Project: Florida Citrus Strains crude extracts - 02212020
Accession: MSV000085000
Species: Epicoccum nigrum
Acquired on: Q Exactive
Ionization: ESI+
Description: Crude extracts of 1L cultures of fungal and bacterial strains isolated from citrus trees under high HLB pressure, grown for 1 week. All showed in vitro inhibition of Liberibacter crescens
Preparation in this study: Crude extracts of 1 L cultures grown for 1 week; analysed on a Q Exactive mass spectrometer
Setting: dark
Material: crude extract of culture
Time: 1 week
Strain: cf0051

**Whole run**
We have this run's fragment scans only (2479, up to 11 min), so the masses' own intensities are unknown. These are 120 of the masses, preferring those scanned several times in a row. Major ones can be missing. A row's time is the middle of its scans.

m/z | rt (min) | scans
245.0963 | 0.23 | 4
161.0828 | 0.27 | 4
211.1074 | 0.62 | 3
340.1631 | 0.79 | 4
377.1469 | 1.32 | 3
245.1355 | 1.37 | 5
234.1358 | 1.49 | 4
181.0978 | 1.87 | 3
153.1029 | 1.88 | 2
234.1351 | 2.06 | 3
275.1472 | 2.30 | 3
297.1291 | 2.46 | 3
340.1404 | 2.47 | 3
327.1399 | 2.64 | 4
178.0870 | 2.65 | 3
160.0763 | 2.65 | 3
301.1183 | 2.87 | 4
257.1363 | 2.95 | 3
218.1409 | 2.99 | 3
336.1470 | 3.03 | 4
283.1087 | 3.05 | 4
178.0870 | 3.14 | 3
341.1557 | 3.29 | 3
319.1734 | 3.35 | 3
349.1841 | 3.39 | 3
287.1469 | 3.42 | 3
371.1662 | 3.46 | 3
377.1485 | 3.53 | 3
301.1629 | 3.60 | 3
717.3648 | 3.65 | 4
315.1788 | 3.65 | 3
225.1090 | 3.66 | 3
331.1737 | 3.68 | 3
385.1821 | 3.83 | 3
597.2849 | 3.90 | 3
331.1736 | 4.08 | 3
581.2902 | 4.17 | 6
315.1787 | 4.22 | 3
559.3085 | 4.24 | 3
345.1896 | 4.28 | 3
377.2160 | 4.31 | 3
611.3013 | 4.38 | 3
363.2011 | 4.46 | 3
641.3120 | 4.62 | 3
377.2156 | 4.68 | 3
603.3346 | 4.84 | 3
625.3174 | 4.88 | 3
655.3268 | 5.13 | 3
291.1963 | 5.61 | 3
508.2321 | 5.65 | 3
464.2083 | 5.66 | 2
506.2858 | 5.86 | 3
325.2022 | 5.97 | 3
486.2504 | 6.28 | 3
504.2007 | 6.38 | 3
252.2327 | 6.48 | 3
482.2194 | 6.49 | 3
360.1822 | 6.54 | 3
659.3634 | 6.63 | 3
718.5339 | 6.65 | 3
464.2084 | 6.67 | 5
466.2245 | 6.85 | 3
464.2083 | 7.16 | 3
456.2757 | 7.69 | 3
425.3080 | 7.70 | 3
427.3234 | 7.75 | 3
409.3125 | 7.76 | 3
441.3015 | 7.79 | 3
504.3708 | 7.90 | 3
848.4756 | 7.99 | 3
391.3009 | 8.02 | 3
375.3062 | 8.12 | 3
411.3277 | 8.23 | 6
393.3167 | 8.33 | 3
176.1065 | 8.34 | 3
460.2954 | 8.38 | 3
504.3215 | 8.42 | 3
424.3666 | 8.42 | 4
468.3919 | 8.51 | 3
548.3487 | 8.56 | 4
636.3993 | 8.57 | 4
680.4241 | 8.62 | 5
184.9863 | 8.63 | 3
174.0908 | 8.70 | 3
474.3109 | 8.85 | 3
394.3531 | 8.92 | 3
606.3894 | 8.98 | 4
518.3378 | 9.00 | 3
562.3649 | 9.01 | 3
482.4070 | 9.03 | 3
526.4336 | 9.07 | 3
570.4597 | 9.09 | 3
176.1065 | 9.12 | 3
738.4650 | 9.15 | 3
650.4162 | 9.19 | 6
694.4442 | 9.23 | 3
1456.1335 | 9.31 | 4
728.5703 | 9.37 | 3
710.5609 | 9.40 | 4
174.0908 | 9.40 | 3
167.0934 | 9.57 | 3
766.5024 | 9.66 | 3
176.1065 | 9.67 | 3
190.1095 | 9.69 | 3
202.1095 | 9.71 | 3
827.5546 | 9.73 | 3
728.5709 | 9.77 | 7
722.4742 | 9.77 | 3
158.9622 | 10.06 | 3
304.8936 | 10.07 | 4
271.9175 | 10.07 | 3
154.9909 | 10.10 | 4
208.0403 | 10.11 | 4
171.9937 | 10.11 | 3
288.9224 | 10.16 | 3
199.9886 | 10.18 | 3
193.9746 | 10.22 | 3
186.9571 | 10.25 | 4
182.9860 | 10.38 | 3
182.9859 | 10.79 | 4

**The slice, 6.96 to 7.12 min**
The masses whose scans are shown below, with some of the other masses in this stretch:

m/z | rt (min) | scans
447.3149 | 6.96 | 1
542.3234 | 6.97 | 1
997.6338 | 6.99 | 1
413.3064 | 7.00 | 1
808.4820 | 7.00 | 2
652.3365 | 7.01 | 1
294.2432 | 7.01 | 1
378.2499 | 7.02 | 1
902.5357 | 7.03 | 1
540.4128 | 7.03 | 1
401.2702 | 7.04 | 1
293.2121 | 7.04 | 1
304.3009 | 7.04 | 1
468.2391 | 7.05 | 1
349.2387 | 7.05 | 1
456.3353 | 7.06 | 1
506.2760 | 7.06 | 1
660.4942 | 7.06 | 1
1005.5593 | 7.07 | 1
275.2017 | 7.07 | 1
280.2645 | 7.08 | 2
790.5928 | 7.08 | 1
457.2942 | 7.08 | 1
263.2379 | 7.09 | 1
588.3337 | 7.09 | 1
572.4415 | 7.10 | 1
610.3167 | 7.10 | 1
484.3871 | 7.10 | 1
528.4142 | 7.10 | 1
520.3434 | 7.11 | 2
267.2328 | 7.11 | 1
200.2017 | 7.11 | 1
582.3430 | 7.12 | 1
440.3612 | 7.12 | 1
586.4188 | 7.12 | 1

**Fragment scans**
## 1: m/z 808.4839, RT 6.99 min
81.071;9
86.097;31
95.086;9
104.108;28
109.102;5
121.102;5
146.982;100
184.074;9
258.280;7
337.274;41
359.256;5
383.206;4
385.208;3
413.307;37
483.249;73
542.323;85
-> By mass alone: 109.102 C8H13+, 104.108 C5H14NO+, 95.086 C7H11+, 86.097 C5H12N+.

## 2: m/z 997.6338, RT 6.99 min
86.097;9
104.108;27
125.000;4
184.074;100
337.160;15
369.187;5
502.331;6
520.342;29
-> By mass alone: 104.108 C5H14NO+, 86.097 C5H12N+.

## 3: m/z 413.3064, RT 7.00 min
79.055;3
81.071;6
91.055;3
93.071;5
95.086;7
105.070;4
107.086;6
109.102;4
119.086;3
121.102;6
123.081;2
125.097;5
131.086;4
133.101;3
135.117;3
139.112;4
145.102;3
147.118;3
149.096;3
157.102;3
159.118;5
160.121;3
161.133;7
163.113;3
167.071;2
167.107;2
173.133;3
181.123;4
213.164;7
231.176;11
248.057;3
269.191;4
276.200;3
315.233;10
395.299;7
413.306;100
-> Ion formula C27H41O3+; adduct and structure open. Confidence 0.99.
Annotated peaks: 413.306 C27H41O3+ (precursor); 315.233 C21H31O2+ (loss of C6H10O); 269.191 C19H25O+ (loss of C8H16O2); 231.176 C16H23O+ (loss of C11H18O2); 213.164 C16H21+; 181.123 C11H17O2+; 173.133 C13H17+; 167.107 C10H15O2+; 167.071 C9H11O3+; 163.113 C11H15O+; 161.133 C12H17+; 159.118 C12H15+; 157.102 C12H13+; 149.096 C10H13O+; 147.118 C11H15+; 145.102 C11H13+; 139.112 C9H15O+; 135.117 C10H15+; 133.101 C10H13+; 131.086 C10H11+; 125.097 C8H13O+; 123.081 C8H11O+; 121.102 C9H13+; 119.086 C9H11+; 109.102 C8H13+; 107.086 C8H11+; 105.070 C8H9+; 95.086 C7H11+; 93.071 C7H9+; 91.055 C7H7+; 81.071 C6H9+; 79.055 C6H7+

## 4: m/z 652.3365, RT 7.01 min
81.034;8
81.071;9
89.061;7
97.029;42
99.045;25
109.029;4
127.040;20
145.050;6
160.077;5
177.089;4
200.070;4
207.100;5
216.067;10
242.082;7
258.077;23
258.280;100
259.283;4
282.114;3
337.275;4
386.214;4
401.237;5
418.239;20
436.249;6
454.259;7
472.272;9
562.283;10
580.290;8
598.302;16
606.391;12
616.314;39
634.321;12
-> By mass alone: 127.040 C6H7O3+, 99.045 C5H7O2+, 97.029 C5H5O2+, 89.061 C4H9O2+, 81.071 C6H9+, 81.034 C5H5O+. Ranked ion formulas (unconfirmed): C33H50NO12+, score 0.31.

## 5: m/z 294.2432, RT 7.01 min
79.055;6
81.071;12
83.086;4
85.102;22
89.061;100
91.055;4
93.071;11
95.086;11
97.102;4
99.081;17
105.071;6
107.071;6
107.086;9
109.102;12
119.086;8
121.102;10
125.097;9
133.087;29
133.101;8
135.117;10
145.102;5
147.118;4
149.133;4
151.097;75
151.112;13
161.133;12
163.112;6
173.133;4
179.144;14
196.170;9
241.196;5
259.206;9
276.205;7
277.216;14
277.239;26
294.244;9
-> Ion formula C18H32NO2+; adduct and structure open. Confidence 0.91.
Annotated peaks: 294.244 C18H32NO2+ (precursor); 259.206 C18H27O+ (loss of H2O + NH3); 241.196 C18H25+ (loss of 2 H2O + NH3); 196.170 C12H22NO+ (loss of C6H10O); 179.144 C12H19O+ (loss of C6H13NO); 163.112 C11H15O+ (loss of C7H17NO); 161.133 C12H17+ (loss of C6H15NO2); 151.112 C10H15O+ (loss of C8H17NO); 149.133 C11H17+ (loss of C7H15NO2); 145.102 C11H13+; 135.117 C10H15+ (loss of C8H17NO2); 133.101 C10H13+ (loss of C8H19NO2); 125.097 C8H13O+ (loss of C10H19NO); 121.102 C9H13+ (loss of C9H19NO2); 119.086 C9H11+ (loss of C9H21NO2); 109.102 C8H13+ (loss of C10H19NO2); 107.086 C8H11+ (loss of C10H21NO2); 105.071 C8H9+ (loss of C10H23NO2); 99.081 C6H11O+ (loss of C12H21NO); 97.102 C7H13+ (loss of C11H19NO2); 95.086 C7H11+ (loss of C11H21NO2); 93.071 C7H9+; 85.102 C6H13+; 83.086 C6H11+; 81.071 C6H9+; 79.055 C6H7+

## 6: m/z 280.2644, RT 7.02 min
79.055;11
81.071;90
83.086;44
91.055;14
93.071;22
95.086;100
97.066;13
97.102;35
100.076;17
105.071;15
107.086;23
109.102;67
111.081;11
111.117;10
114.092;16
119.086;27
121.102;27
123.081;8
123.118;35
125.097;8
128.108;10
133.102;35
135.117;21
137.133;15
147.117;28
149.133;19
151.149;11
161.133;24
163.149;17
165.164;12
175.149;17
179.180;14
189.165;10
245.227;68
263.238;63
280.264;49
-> Ion formula C18H34NO+; adduct and structure open. Confidence 0.99. Class: Fatty Acyls.
Annotated peaks: 280.264 C18H34NO+ (precursor); 263.238 C18H31O+ (loss of NH3); 245.227 C18H29+ (loss of H2O + NH3); 179.180 C13H23+ (loss of C5H11NO); 165.164 C12H21+ (loss of C6H13NO); 163.149 C12H19+ (loss of C6H15NO); 151.149 C11H19+ (loss of C7H15NO); 149.133 C11H17+ (loss of C7H17NO); 147.117 C11H15+; 137.133 C10H17+ (loss of C8H17NO); 135.117 C10H15+ (loss of C8H19NO); 133.102 C10H13+; 128.108 C7H14NO+ (loss of C11H20); 125.097 C8H13O+ (loss of C10H21N); 123.118 C9H15+ (loss of C9H19NO); 123.081 C8H11O+ (loss of C10H23N); 121.102 C9H13+ (loss of C9H21NO); 119.086 C9H11+; 114.092 C6H12NO+ (loss of C12H22); 111.117 C8H15+ (loss of C10H19NO); 111.081 C7H11O+ (loss of C11H23N); 109.102 C8H13+ (loss of C10H21NO); 107.086 C8H11+ (loss of C10H23NO); 105.071 C8H9+; 100.076 C5H10NO+ (loss of C13H24); 97.102 C7H13+ (loss of C11H21NO); 97.066 C6H9O+ (loss of C12H25N); 95.086 C7H11+ (loss of C11H23NO); 93.071 C7H9+ (loss of C11H25NO); 91.055 C7H7+; 83.086 C6H11+ (loss of C12H23NO); 81.071 C6H9+ (loss of C12H25NO); 79.055 C6H7+

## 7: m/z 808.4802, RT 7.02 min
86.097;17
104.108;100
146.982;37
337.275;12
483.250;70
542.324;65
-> By mass alone: 104.108 C5H14NO+, 86.097 C5H12N+.

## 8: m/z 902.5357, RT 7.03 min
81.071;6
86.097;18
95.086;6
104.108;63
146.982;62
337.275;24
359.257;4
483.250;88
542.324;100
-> By mass alone: 104.108 C5H14NO+, 95.086 C7H11+, 86.097 C5H12N+, 81.071 C6H9+.

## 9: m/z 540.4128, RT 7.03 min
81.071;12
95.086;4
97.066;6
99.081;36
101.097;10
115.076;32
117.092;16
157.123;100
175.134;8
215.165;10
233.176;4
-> C27H58NO9+; most likely C27H54O9 as [M+NH4]+. No structure assigned. Confidence 0.97. Class: Organooxygen compounds.
Annotated peaks: 233.176 C12H25O4+; 215.165 C12H23O3+; 175.134 C9H19O3+; 157.123 C9H17O2+; 117.092 C6H13O2+; 115.076 C6H11O2+; 101.097 C6H13O+; 99.081 C6H11O+; 97.066 C6H9O+; 95.086 C7H11+; 81.071 C6H9+
Candidates for C27H54O9 [M+NH4]+, with the chance of each: C=CCOCC(C)OCC(C)OCC(C)OCC(C)OCC(C)OCC(C)OCC(C)OCC(C)O (in silico) (20%); other (80%)

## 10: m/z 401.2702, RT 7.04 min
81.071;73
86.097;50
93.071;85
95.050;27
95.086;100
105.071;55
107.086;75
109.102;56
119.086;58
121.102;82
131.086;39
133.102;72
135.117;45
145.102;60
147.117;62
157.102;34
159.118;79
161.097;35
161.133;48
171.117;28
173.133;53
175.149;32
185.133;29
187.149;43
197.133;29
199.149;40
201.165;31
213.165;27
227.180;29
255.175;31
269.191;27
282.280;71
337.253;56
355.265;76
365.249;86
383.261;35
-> Losses from the precursor: H2O to 383.261, 2 H2O to 365.249, CH2O2 to 355.265. By mass alone: 173.133 C13H17+, 171.117 C13H15+, 161.133 C12H17+, 159.118 C12H15+, 157.102 C12H13+, 147.117 C11H15+, 145.102 C11H13+, 135.117 C10H15+, 133.102 C10H13+, 131.086 C10H11+, 121.102 C9H13+, 119.086 C9H11+, 109.102 C8H13+, 107.086 C8H11+, 105.071 C8H9+, 95.086 C7H11+, 95.050 C6H7O+, 93.071 C7H9+, 86.097 C5H12N+, 81.071 C6H9+.

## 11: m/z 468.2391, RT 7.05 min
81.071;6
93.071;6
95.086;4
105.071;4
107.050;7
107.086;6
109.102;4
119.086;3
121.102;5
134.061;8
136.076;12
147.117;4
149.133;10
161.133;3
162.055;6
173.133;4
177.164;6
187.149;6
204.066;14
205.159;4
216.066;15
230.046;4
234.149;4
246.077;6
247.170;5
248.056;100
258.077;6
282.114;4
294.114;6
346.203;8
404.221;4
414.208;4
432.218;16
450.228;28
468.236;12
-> C27H34NO6+; most likely C27H33NO6 as [M+H]+. No structure assigned. Confidence 0.95.
Annotated peaks: 468.236 C27H34NO6+ (precursor); 432.218 C27H30NO4+ (loss of 2 H2O); 346.203 C20H28NO4+ (loss of C7H6O2); 294.114 C18H16NO3+ (loss of C9H18O3); 282.114 C17H16NO3+ (loss of C10H18O3); 258.077 C14H12NO4+; 248.056 C12H10NO5+; 247.170 C16H23O2+; 246.077 C13H12NO4+; 230.046 C12H8NO4+; 216.066 C12H10NO3+; 204.066 C11H10NO3+; 187.149 C14H19+; 177.164 C13H21+; 173.133 C13H17+; 162.055 C9H8NO2+; 149.133 C11H17+; 147.117 C11H15+; 136.076 C8H10NO+; 134.061 C8H8NO+; 121.102 C9H13+; 109.102 C8H13+; 107.086 C8H11+; 107.050 C7H7O+; 105.071 C8H9+; 95.086 C7H11+; 93.071 C7H9+; 81.071 C6H9+

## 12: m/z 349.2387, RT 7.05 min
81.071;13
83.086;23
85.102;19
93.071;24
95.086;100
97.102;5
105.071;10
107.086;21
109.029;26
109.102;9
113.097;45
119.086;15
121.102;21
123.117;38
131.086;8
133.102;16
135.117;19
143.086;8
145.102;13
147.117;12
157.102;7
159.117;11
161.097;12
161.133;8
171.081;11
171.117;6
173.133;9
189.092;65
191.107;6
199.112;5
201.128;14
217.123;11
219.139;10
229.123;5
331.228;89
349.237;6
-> Ion formula C21H33O4+; adduct and structure open. Confidence 0.99.
Annotated peaks: 349.237 C21H33O4+ (precursor); 331.228 C21H31O3+ (loss of H2O); 219.139 C14H19O2+ (loss of C7H14O2); 217.123 C14H17O2+ (loss of C7H16O2); 201.128 C14H17O+ (loss of C7H16O3); 191.107 C12H15O2+ (loss of C9H18O2); 189.092 C12H13O2+ (loss of C9H20O2); 173.133 C13H17+ (loss of C8H16O4); 171.117 C13H15+ (loss of C8H18O4); 171.081 C12H11O+; 161.133 C12H17+ (loss of C9H16O4); 161.097 C11H13O+ (loss of C10H20O3); 159.117 C12H15+ (loss of C9H18O4); 157.102 C12H13+ (loss of C9H20O4); 147.117 C11H15+; 145.102 C11H13+; 143.086 C11H11+; 135.117 C10H15+; 133.102 C10H13+; 131.086 C10H11+; 123.117 C9H15+; 121.102 C9H13+; 119.086 C9H11+; 113.097 C7H13O+; 109.102 C8H13+; 109.029 C6H5O2+; 107.086 C8H11+; 105.071 C8H9+; 97.102 C7H13+; 95.086 C7H11+; 93.071 C7H9+; 85.102 C6H13+; 83.086 C6H11+; 81.071 C6H9+

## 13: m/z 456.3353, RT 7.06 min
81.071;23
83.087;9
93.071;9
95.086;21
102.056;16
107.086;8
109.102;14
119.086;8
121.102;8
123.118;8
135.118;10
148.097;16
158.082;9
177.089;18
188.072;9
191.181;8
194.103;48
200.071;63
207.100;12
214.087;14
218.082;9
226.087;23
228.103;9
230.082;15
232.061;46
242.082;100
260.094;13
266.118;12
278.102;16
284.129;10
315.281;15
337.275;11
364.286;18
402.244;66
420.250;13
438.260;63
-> By mass alone: 158.082 C7H12NO3+, 148.097 C6H14NO3+, 135.118 C10H15+, 123.118 C9H15+, 121.102 C9H13+, 119.086 C9H11+, 109.102 C8H13+, 107.086 C8H11+, 102.056 C4H8NO2+, 95.086 C7H11+, 93.071 C7H9+, 83.087 C6H11+, 81.071 C6H9+.

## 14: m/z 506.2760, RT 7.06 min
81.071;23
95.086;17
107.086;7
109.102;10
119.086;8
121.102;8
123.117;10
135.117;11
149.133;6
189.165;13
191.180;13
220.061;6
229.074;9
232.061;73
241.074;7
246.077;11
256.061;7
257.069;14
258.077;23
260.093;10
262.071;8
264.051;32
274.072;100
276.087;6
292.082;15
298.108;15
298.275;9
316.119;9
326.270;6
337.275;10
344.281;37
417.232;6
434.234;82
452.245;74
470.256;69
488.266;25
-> Tentative composition C27H40NO8+. Confidence 0.84.
Annotated peaks: 488.266 C27H38NO7+ (loss of H2O); 470.256 C27H36NO6+ (loss of 2 H2O); 452.245 C27H34NO5+ (loss of 3 H2O); 434.234 C27H32NO4+; 337.275 C21H37O3+ (loss of C6H3NO5); 326.270 C19H36NO3+ (loss of C8H4O5); 316.119 C17H18NO5+ (loss of C10H22O3); 292.082 C14H14NO6+; 274.072 C14H12NO5+; 264.051 C12H10NO6+; 260.093 C14H14NO4+; 258.077 C14H12NO4+; 257.069 C14H11NO4+•; 256.061 C14H10NO4+; 246.077 C13H12NO4+; 232.061 C12H10NO4+; 220.061 C11H10NO4+; 191.180 C14H23+; 189.165 C14H21+; 149.133 C11H17+; 135.117 C10H15+; 123.117 C9H15+; 121.102 C9H13+; 119.086 C9H11+; 109.102 C8H13+; 107.086 C8H11+; 95.086 C7H11+; 81.071 C6H9+

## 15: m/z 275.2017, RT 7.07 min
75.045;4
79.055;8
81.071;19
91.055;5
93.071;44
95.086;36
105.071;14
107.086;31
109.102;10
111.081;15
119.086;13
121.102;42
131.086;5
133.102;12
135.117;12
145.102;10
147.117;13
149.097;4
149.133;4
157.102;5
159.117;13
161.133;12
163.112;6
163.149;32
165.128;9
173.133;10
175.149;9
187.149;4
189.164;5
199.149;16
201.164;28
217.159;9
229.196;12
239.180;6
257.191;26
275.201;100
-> Ion formula C18H27O2+; adduct and structure open. Confidence 1.00.
Annotated peaks: 275.201 C18H27O2+ (precursor); 257.191 C18H25O+ (loss of H2O); 239.180 C18H23+ (loss of 2 H2O); 229.196 C17H25+ (loss of CH2O2); 217.159 C15H21O+ (loss of C3H6O); 201.164 C15H21+ (loss of C3H6O2); 199.149 C15H19+ (loss of C3H8O2); 189.164 C14H21+ (loss of C4H6O2); 187.149 C14H19+ (loss of C4H8O2); 175.149 C13H19+ (loss of C5H8O2); 173.133 C13H17+ (loss of C5H10O2); 165.128 C11H17O+ (loss of C7H10O); 163.149 C12H19+ (loss of C6H8O2); 163.112 C11H15O+ (loss of C7H12O); 161.133 C12H17+ (loss of C6H10O2); 159.117 C12H15+ (loss of C6H12O2); 157.102 C12H13+ (loss of C6H14O2); 149.133 C11H17+ (loss of C7H10O2); 149.097 C10H13O+ (loss of C8H14O); 147.117 C11H15+ (loss of C7H12O2); 145.102 C11H13+ (loss of C7H14O2); 135.117 C10H15+ (loss of C8H12O2); 133.102 C10H13+ (loss of C8H14O2); 131.086 C10H11+ (loss of C8H16O2); 121.102 C9H13+ (loss of C9H14O2); 119.086 C9H11+ (loss of C9H16O2); 111.081 C7H11O+ (loss of C11H16O); 109.102 C8H13+ (loss of C10H14O2); 107.086 C8H11+ (loss of C10H16O2); 105.071 C8H9+ (loss of C10H18O2); 95.086 C7H11+ (loss of C11H16O2); 93.071 C7H9+ (loss of C11H18O2); 91.055 C7H7+ (loss of C11H20O2); 81.071 C6H9+ (loss of C12H18O2); 79.055 C6H7+ (loss of C12H20O2); 75.045 C3H7O2+

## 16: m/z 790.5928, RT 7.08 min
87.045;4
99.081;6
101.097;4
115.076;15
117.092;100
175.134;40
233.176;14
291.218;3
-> [M+NH4]+ of C39H80O14, probably CC(O)COC(C)COC(C)COC(C)COC(C)COC(C)COC(C)COC(C)COC(C)COC(C)COC(C)COC(C)COC(C)CO. Confidence 0.76. Class: Organooxygen compounds.
Annotated peaks: 233.176 C12H25O4+; 175.134 C9H19O3+; 117.092 C6H13O2+; 115.076 C6H11O2+; 101.097 C6H13O+; 99.081 C6H11O+; 87.045 C4H7O2+
Candidates for C39H80O14 [M+NH4]+, with the chance of each: CC(O)COC(C)COC(C)COC(C)COC(C)COC(C)COC(C)COC(C)COC(C)COC(C)COC(C)COC(C)COC(C)CO (76%); other (24%)

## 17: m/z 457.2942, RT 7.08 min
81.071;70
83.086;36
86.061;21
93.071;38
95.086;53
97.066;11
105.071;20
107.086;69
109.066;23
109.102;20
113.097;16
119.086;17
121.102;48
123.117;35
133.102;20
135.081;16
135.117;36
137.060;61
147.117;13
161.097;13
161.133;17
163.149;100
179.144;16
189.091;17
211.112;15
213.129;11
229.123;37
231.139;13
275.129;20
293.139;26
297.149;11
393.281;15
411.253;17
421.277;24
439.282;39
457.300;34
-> Tentative composition C26H42NaO5+. Confidence 0.57.
Annotated peaks: 457.300 C26H42NaO5+ (precursor); 411.253 C24H36NaO4+ (loss of C2H6O); 293.139 C14H22NaO5+ (loss of C12H20); 275.129 C16H19O4+; 231.139 C15H19O2+; 229.123 C15H17O2+; 213.129 C15H17O+; 211.112 C15H15O+; 189.091 C12H13O2+; 179.144 C12H19O+; 163.149 C12H19+; 161.133 C12H17+; 161.097 C11H13O+; 147.117 C11H15+; 137.060 C8H9O2+; 135.117 C10H15+; 135.081 C9H11O+; 133.102 C10H13+; 123.117 C9H15+; 121.102 C9H13+; 119.086 C9H11+; 113.097 C7H13O+; 109.102 C8H13+; 109.066 C7H9O+; 107.086 C8H11+; 105.071 C8H9+; 97.066 C6H9O+; 95.086 C7H11+; 93.071 C7H9+; 83.086 C6H11+; 81.071 C6H9+
Candidates for C26H42O5 [M+Na]+, with the chance of each: 1alpha,24,25-trihydroxy-22-oxavitamin D3, C=C1C(=CC=C2CCCC3(C)C2CCC3C(C)OCC(O)C(C)(C)O)CC(O)CC1O (14%); other (86%)

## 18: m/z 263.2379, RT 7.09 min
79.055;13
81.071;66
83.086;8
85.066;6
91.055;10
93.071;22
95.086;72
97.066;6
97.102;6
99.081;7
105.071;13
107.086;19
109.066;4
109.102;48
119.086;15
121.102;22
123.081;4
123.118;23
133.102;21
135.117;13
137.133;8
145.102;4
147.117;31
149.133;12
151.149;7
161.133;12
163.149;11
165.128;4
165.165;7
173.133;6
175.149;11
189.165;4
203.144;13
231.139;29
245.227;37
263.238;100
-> Ion formula C18H31O+; adduct and structure open. Confidence 1.00.
Annotated peaks: 263.238 C18H31O+ (precursor); 245.227 C18H29+ (loss of H2O); 189.165 C14H21+ (loss of C4H10O); 175.149 C13H19+ (loss of C5H12O); 165.165 C12H21+ (loss of C6H10O); 165.128 C11H17O+ (loss of C7H14); 163.149 C12H19+ (loss of C6H12O); 161.133 C12H17+ (loss of C6H14O); 151.149 C11H19+ (loss of C7H12O); 149.133 C11H17+ (loss of C7H14O); 147.117 C11H15+ (loss of C7H16O); 137.133 C10H17+ (loss of C8H14O); 135.117 C10H15+ (loss of C8H16O); 133.102 C10H13+ (loss of C8H18O); 123.118 C9H15+ (loss of C9H16O); 123.081 C8H11O+ (loss of C10H20); 121.102 C9H13+ (loss of C9H18O); 119.086 C9H11+ (loss of C9H20O); 109.102 C8H13+ (loss of C10H18O); 109.066 C7H9O+ (loss of C11H22); 107.086 C8H11+ (loss of C10H20O); 105.071 C8H9+ (loss of C10H22O); 99.081 C6H11O+ (loss of C12H20); 97.102 C7H13+ (loss of C11H18O); 97.066 C6H9O+ (loss of C12H22); 95.086 C7H11+ (loss of C11H20O); 93.071 C7H9+ (loss of C11H22O); 91.055 C7H7+ (loss of C11H24O); 85.066 C5H9O+ (loss of C13H22); 83.086 C6H11+ (loss of C12H20O); 81.071 C6H9+ (loss of C12H22O); 79.055 C6H7+ (loss of C12H24O)

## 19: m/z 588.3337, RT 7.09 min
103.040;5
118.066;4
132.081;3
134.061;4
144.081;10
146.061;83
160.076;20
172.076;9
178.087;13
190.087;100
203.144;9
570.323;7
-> Ranked ion formulas (unconfirmed): C36H46NO6+, score 0.64; C29H51NO9P+, score 0.34. Under C36H46NO6+: fragments: 570.323 C36H44NO5+, 203.144 C14H19O+, 190.087 C11H12NO2+, 178.087 C10H12NO2+, 172.076 C11H10NO+, 160.076 C10H10NO+, 146.061 C9H8NO+, 144.081 C10H10N+, 134.061 C8H8NO+, 103.040 C4H7O3+.

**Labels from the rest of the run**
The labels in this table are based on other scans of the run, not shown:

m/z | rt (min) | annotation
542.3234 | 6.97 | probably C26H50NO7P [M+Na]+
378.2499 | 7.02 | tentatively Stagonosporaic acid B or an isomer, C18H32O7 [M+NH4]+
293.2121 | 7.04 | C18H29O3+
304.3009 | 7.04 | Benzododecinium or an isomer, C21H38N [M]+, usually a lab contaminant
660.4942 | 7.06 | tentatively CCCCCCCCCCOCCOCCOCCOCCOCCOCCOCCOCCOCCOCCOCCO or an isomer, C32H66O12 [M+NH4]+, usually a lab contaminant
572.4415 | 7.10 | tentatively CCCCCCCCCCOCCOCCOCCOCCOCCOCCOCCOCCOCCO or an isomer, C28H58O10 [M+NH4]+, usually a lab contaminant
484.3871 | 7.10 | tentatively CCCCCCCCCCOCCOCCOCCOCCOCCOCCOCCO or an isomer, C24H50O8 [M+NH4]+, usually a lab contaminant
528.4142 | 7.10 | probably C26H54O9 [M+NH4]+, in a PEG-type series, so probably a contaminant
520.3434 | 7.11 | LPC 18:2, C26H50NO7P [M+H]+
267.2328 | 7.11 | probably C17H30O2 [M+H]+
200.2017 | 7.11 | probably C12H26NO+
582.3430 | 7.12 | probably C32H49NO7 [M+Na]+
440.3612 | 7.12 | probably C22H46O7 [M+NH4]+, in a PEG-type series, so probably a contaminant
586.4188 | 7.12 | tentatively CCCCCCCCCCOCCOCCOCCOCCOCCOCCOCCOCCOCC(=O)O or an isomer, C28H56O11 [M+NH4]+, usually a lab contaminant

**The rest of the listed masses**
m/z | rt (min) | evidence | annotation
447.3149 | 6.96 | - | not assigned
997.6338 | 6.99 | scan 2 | not assigned
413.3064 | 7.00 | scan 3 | C27H41O3+
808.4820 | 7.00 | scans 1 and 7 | not assigned
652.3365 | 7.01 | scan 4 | not assigned
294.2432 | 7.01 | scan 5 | C18H32NO2+
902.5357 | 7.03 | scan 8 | not assigned
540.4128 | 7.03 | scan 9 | probably C27H54O9 [M+NH4]+
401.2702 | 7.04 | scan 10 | not assigned
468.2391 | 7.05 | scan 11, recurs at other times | probably C27H33NO6 [M+H]+ (perhaps background, or a peak's tail)
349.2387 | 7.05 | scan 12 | C21H33O4+
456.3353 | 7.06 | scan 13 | not assigned
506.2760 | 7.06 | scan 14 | tentatively C27H40NO8+
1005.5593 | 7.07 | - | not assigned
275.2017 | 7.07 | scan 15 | C18H27O2+
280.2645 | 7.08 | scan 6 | C18H34NO+
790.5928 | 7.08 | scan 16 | likely CC(O)COC(C)COC(C)COC(C)COC(C)COC(C)COC(C)COC(C)COC(C)COC(C)COC(C)COC(C)COC(C)CO, C39H80O14 [M+NH4]+, usually a lab contaminant
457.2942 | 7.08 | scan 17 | tentatively C26H42NaO5+
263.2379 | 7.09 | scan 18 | C18H31O+
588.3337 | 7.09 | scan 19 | not assigned
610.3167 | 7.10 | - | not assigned